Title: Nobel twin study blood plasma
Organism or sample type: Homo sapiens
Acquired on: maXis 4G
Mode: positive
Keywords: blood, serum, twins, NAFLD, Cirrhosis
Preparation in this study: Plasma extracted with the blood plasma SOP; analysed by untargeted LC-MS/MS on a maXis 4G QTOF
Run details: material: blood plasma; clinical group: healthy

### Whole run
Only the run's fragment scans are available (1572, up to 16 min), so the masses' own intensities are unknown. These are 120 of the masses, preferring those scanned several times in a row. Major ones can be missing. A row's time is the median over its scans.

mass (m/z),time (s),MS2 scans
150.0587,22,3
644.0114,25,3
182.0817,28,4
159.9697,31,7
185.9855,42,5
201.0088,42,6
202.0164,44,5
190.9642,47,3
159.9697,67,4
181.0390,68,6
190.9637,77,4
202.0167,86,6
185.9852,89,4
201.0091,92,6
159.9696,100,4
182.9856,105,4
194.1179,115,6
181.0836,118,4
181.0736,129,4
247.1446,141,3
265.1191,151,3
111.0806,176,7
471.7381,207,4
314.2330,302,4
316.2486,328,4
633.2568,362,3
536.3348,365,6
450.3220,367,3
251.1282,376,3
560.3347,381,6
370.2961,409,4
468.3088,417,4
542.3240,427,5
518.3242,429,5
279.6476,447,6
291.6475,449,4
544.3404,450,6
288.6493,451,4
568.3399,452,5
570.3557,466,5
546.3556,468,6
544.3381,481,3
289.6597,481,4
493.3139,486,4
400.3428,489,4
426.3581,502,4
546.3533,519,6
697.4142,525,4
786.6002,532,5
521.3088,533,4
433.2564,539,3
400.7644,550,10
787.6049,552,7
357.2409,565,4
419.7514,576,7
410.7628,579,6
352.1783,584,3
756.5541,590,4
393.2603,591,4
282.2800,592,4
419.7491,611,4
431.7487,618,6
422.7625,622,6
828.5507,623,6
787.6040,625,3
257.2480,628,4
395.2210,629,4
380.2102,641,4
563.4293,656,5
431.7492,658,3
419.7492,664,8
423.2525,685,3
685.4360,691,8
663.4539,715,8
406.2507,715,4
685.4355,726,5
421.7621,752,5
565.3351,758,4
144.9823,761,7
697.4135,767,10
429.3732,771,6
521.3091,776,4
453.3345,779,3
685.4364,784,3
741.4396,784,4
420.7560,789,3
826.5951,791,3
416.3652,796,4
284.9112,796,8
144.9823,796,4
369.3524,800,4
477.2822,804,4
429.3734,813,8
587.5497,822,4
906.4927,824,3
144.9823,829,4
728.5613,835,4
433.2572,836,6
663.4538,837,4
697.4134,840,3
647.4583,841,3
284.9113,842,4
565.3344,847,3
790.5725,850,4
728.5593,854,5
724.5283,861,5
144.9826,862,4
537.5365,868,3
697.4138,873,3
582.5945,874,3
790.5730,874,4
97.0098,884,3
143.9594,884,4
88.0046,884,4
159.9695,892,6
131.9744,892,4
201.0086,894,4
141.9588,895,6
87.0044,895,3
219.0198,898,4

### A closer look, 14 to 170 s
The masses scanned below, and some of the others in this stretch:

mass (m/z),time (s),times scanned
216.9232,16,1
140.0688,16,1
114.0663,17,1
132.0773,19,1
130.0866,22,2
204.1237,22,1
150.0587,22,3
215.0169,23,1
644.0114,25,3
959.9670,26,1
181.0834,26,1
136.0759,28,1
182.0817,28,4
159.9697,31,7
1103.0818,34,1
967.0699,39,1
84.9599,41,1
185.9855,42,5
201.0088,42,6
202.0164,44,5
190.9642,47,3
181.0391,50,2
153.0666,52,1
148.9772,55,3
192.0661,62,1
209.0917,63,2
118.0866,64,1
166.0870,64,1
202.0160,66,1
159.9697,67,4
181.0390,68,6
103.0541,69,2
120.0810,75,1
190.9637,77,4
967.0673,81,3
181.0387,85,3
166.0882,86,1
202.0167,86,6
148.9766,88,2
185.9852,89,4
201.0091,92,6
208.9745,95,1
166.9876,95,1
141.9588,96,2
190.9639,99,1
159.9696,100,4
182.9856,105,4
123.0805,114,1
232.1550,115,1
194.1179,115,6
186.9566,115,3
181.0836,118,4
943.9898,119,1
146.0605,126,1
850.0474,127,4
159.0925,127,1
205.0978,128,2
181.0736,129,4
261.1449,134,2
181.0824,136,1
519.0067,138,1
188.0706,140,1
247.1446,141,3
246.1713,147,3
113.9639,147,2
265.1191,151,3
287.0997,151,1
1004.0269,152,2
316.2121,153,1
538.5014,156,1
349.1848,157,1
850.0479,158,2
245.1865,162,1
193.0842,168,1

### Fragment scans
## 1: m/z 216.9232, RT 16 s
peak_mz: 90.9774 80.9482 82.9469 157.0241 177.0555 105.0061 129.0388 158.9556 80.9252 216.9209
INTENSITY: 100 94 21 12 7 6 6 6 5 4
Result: Likely salt cluster ion: C2O2ClF3Na3+. (p = 0.97)

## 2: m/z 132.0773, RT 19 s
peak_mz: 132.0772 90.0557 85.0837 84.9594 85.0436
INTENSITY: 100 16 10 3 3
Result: Likely formula C4H9N3O2 ([M+H]+, ion C4H10N3O2+).

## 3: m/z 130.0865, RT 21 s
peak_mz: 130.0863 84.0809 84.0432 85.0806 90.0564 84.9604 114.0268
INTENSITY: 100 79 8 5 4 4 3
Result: Tentatively Pipecolic acid, O=C(O)C1CCCCN1 (C6H11NO2, [M+H]+). A better scan would help confirm this. (p = 0.65).
Peaks:
- 130.0863 = precursor
- 84.0809 = C5H10N+ (loss of CH2O2)
Ranked candidates for C6H11NO2 [M+H]+:
- Pipecolic acid, O=C(O)C1CCCCN1: 65%
- not listed: 35%

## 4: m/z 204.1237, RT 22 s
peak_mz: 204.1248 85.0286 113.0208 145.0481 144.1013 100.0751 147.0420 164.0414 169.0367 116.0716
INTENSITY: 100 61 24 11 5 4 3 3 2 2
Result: The ion is C9H18NO4+. (p = 0.98). Class: Carboxylic acids and derivatives. A better scan would help confirm this.
Peaks:
- 204.1248 = precursor
- 144.1013 = C7H14NO2+ (loss of C2H4O2)
- 100.0751 = C5H10NO+
- 85.0286 = C4H5O2+

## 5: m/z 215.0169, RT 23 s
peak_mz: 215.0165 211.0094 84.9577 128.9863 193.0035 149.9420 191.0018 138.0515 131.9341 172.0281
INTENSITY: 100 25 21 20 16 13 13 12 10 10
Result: Ion formula probably C6H8NaO7+. A better scan would help confirm this. Some main peaks are unassigned, so the spectrum may be mixed.

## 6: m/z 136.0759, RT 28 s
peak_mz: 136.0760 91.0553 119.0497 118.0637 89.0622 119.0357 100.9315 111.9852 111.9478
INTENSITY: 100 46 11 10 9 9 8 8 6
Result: The ion is C8H10NO+. A better scan would help confirm this. (p = 0.98).
Peaks:
- 136.0760 = precursor
- 119.0497 = C8H7O+ (loss of NH3)
- 91.0553 = C7H7+ (loss of CH3NO)

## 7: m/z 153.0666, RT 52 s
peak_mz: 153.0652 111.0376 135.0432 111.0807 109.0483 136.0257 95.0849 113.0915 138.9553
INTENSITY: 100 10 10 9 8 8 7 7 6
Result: The ion is C7H9N2O2+. A better scan would help confirm this.

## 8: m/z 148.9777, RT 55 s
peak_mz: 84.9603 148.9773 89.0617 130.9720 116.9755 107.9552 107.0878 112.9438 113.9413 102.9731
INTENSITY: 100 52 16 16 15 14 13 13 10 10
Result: Likely iron adduct ion: FeC2H7NO3+. A better scan would help confirm this. (p = 0.93)

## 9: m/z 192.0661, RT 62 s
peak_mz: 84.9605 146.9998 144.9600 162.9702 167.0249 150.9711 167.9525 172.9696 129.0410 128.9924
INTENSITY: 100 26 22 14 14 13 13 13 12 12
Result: Ion formula probably C10H10NO3+. Some main peaks are unassigned, so the spectrum may be mixed.

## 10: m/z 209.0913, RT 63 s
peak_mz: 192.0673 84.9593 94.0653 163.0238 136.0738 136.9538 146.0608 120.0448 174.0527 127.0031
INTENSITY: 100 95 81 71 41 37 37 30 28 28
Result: Likely formula C10H12N2O3 ([M+H]+, ion C10H13N2O3+). Some main peaks are unassigned, so the spectrum may be mixed.

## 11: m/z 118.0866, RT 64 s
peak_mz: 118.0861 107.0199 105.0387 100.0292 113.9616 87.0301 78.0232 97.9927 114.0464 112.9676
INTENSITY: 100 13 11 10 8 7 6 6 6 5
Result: Ion formula probably C5H12NO2+.

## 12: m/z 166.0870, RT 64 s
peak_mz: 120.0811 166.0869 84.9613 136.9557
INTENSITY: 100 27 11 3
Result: The ion is C9H12NO2+. A better scan would help confirm this. (p = 0.93).
Peaks:
- 166.0869 = precursor
- 120.0811 = C8H10N+ (loss of CH2O2)
Ranked candidates:
- Cinnamic acid, O=C(O)C=Cc1ccccc1 as [M+NH4]+: 24%
- Phenylalanine, NC(Cc1ccccc1)C(=O)O as [M+H]+: 9%
- not listed: 67%

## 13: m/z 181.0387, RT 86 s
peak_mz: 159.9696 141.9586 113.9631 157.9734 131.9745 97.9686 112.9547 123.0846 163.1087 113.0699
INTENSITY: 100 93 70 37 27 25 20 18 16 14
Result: Likely inorganic or metal-containing ion. A better scan would help confirm this. (p = 0.78)

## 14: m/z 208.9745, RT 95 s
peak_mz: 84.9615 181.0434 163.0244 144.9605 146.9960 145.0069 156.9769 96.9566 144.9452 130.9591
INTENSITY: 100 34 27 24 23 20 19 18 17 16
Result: No confident formula. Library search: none.

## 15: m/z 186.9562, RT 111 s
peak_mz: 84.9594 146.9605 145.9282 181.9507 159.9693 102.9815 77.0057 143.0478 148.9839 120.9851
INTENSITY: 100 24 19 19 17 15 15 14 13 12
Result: Ion formula probably C4H5Cl2O4+. Some main peaks are unassigned, so the spectrum may be mixed.

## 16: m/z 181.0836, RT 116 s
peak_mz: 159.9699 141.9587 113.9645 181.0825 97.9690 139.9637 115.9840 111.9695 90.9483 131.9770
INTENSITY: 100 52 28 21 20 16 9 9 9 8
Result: Likely inorganic or metal-containing ion. (p = 0.80)

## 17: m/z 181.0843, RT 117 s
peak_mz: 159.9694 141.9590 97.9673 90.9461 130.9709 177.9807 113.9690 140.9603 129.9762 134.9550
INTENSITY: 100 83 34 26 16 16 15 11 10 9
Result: Likely inorganic or metal-containing ion. (p = 0.80)

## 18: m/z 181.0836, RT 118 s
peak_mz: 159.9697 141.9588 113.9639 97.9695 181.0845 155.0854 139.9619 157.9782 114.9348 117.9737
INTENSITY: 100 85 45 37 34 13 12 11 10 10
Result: Likely inorganic or metal-containing ion. (p = 0.80)

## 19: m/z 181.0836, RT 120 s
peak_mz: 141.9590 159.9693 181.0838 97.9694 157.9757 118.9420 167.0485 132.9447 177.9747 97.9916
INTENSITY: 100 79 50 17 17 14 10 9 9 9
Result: Likely inorganic or metal-containing ion. (p = 0.80)

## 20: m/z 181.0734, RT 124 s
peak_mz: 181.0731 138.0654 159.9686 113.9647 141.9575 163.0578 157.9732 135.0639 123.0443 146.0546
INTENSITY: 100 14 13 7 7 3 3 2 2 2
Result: Ion formula probably C7H9N4O2+. A better scan would help confirm this.

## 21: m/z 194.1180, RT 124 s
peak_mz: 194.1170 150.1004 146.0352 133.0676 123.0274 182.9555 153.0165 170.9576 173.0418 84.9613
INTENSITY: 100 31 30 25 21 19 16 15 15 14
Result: Ion formula probably C11H16NO2+. Some main peaks are unassigned, so the spectrum may be mixed.

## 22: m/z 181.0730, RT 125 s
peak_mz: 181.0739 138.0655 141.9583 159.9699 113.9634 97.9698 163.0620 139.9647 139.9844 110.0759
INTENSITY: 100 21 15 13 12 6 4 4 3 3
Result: Losses from the precursor: H2O to 163.0620. No confident formula. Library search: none.

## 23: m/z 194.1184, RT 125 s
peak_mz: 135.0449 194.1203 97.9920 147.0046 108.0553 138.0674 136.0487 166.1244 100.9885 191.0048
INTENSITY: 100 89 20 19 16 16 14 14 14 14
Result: Losses from the precursor: CO to 166.1244, C3H9N to 135.0449. Ranked ion formulas (unconfirmed): C11H16NO2+, score 0.09. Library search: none.

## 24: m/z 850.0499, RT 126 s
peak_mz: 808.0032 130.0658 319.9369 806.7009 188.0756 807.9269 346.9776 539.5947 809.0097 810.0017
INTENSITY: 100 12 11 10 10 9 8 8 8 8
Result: Losses from the precursor: C3H6 to 808.0032. No confident formula. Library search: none.

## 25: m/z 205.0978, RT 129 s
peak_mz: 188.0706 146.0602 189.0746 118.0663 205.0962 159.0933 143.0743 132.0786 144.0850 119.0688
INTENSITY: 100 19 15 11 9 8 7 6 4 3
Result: Likely formula C11H12N2O2 ([M+H]+, ion C11H13N2O2+). A better scan would help confirm this. (p = 0.89).
Peaks:
- 205.0962 = precursor
- 188.0706 = C11H10NO2+ (loss of NH3)
- 146.0602 = C9H8NO+ (loss of C2H5NO)
- 118.0663 = C8H8N+ (loss of C3H5NO2)
Ranked candidates for C11H12N2O2 [M+H]+:
- 2-(1H-indol-3-ylmethylamino)acetic acid, O=C(O)CNCc1c[nH]c2ccccc12: 29%
- Tryptophan, NC(Cc1c[nH]c2ccccc12)C(=O)O: 9%
- not listed: 62%

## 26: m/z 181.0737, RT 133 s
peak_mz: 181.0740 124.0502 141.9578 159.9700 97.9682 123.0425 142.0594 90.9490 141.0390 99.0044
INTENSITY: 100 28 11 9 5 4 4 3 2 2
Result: Ion formula probably C10H10N2Na+. Another ion of the same compound would help confirm this.

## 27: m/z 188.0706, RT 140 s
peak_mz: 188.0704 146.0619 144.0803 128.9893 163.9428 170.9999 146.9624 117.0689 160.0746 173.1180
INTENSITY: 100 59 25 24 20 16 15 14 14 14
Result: The ion is C11H10NO2+. May be an in-source fragment. Some main peaks are unassigned, so the spectrum may be mixed.

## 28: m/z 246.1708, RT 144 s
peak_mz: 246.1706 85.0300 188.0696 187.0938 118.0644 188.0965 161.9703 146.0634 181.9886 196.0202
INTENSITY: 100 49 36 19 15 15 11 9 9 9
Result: Ion formula probably C12H24NO4+. Some main peaks are unassigned, so the spectrum may be mixed.

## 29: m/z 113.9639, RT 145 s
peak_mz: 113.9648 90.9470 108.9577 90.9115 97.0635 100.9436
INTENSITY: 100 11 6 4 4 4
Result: Likely iron adduct ion: FeC2H4NO+. A better scan would help confirm this. (p = 0.94)

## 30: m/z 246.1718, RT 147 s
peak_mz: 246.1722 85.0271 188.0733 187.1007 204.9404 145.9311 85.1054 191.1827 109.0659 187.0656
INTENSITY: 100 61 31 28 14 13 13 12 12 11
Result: The ion is C12H24NO4+. A better scan would help confirm this. Some main peaks are unassigned, so the spectrum may be mixed.

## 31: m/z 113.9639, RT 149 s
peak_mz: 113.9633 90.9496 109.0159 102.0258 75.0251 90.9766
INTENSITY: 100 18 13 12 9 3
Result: Likely iron adduct ion: FeC2H4NO+. A better scan would help confirm this. (p = 0.92)

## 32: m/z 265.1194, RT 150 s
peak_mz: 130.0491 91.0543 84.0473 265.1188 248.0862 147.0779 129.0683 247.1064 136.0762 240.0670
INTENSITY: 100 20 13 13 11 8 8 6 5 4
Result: Tentatively Phenylacetylglutamine, NC(=O)CCC(NC(=O)Cc1ccccc1)C(=O)O (C13H16N2O4, [M+H]+). A better scan would help confirm this. (p = 0.52).
Peaks:
- 265.1188 = precursor
- 247.1064 = C13H15N2O3+ (loss of H2O)
- 136.0762 = C8H10NO+
- 130.0491 = C5H8NO3+
- 91.0543 = C7H7+
Ranked candidates for C13H16N2O4 [M+H]+:
- Phenylacetylglutamine, NC(=O)CCC(NC(=O)Cc1ccccc1)C(=O)O: 52%
- not listed: 48%

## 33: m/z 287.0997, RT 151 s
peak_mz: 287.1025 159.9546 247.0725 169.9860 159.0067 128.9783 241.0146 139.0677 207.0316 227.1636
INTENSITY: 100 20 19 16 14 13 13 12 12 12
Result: Appears at about the same time as scan 32, and together they fit one molecule, C13H16N2O4, as [M+H]+ there and [M+Na]+ here. So this ion is probably C13H16N2NaO4+.

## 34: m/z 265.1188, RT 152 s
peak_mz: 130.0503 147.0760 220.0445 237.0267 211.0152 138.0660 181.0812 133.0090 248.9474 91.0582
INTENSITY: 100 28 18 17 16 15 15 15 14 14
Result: Tentatively Phenylacetylglutamine, NC(=O)CCC(NC(=O)Cc1ccccc1)C(=O)O (C13H16N2O4, [M+H]+). Some main peaks are unassigned, so the spectrum may be mixed.

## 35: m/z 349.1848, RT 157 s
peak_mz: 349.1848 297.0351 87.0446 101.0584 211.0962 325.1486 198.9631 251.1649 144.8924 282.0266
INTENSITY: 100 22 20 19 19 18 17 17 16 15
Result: Ion formula probably C14H30NaO8+. Another ion of the same compound would help confirm this. Some main peaks are unassigned, so the spectrum may be mixed.

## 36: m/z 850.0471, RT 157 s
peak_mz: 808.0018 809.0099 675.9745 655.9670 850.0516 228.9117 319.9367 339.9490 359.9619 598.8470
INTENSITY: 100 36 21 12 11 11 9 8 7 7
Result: Losses from the precursor: C3H6 to 808.0018. No confident formula. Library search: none.

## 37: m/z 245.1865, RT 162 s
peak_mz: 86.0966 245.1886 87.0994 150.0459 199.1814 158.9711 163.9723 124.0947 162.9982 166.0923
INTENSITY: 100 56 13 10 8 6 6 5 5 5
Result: Ranked ion formulas (unconfirmed): C12H25N2O3+, score 0.15. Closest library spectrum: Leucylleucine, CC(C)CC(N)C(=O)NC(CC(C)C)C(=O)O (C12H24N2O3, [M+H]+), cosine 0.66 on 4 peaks; too weak to name it.

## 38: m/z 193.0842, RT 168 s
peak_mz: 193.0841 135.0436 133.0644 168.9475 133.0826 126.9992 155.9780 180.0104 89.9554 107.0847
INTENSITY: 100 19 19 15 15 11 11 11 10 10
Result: Ion formula probably C9H14NaO3+. Another ion of the same compound would help confirm this.

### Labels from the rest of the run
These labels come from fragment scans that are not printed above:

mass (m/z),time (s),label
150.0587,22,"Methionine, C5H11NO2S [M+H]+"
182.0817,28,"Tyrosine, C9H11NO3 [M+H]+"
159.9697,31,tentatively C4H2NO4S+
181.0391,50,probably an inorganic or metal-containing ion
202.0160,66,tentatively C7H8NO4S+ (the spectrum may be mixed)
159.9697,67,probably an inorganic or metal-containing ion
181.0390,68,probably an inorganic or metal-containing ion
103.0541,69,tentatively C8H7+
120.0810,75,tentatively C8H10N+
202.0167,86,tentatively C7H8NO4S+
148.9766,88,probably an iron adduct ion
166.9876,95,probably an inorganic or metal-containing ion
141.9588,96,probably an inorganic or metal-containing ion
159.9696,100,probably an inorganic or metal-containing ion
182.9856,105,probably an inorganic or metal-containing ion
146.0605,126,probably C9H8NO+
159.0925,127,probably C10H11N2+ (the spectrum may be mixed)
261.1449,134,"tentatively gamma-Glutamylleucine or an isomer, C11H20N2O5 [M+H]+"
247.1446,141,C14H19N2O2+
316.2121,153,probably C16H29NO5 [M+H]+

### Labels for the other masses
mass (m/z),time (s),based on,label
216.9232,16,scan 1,probably a salt cluster ion
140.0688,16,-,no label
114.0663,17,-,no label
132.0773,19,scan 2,probably C4H9N3O2 [M+H]+
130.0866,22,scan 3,"tentatively Pipecolic acid, C6H11NO2 [M+H]+"
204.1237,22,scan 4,probably C9H18NO4+
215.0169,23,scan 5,tentatively C6H8NaO7+ (the spectrum may be mixed)
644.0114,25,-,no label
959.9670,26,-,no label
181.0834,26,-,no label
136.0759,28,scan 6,probably C8H10NO+
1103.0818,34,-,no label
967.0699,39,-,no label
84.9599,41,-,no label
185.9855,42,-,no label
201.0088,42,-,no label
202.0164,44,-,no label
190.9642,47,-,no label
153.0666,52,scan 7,probably C7H9N2O2+
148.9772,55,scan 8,probably an iron adduct ion
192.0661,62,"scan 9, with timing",probably [M+H-NH3]+ of the molecule that gives 209.0917 (C10H12N2O3)
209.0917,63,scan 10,probably C10H12N2O3 [M+H]+ (the spectrum may be mixed)
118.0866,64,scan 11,tentatively C5H12NO2+
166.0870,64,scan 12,probably C9H12NO2+
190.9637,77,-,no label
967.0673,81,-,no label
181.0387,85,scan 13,probably an inorganic or metal-containing ion
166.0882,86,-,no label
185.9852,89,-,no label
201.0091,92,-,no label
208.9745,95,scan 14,no label
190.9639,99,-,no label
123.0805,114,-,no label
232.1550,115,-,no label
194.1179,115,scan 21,tentatively C11H16NO2+ (the spectrum may be mixed)
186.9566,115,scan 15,tentatively C4H5Cl2O4+ (the spectrum may be mixed)
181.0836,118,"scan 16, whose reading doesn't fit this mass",no label
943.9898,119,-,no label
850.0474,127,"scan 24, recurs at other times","no label (perhaps background, or a peak's tail)"
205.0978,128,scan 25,probably C11H12N2O2 [M+H]+
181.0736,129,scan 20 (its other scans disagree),tentatively C7H9N4O2+
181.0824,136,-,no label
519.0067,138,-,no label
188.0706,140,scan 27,probably C11H10NO2+ (the spectrum may be mixed)
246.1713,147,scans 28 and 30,tentatively C12H24NO4+ (the spectrum may be mixed)
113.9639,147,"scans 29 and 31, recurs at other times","probably an iron adduct ion (perhaps background, or a peak's tail)"
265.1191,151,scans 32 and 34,"tentatively Phenylacetylglutamine, C13H16N2O4 [M+H]+"
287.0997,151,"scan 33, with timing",probably [M+Na]+ of the molecule that gives 265.1191 (tentatively Phenylacetylglutamine)
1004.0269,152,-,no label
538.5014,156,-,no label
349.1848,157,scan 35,tentatively C14H30NaO8+ (the spectrum may be mixed)
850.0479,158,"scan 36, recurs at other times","no label (perhaps background, or a peak's tail)"
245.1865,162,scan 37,no label
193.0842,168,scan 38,tentatively C9H14NaO3+

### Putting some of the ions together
- At 63 s, 2 masses probably come from one molecule, C10H12N2O3: 209.0917 [M+H]+ and 192.0661 [M+H-NH3]+.
- At 151 s, 2 masses probably come from one molecule, tentatively Phenylacetylglutamine (C13H16N2O4): 265.1191 [M+H]+ and 287.0997 [M+Na]+.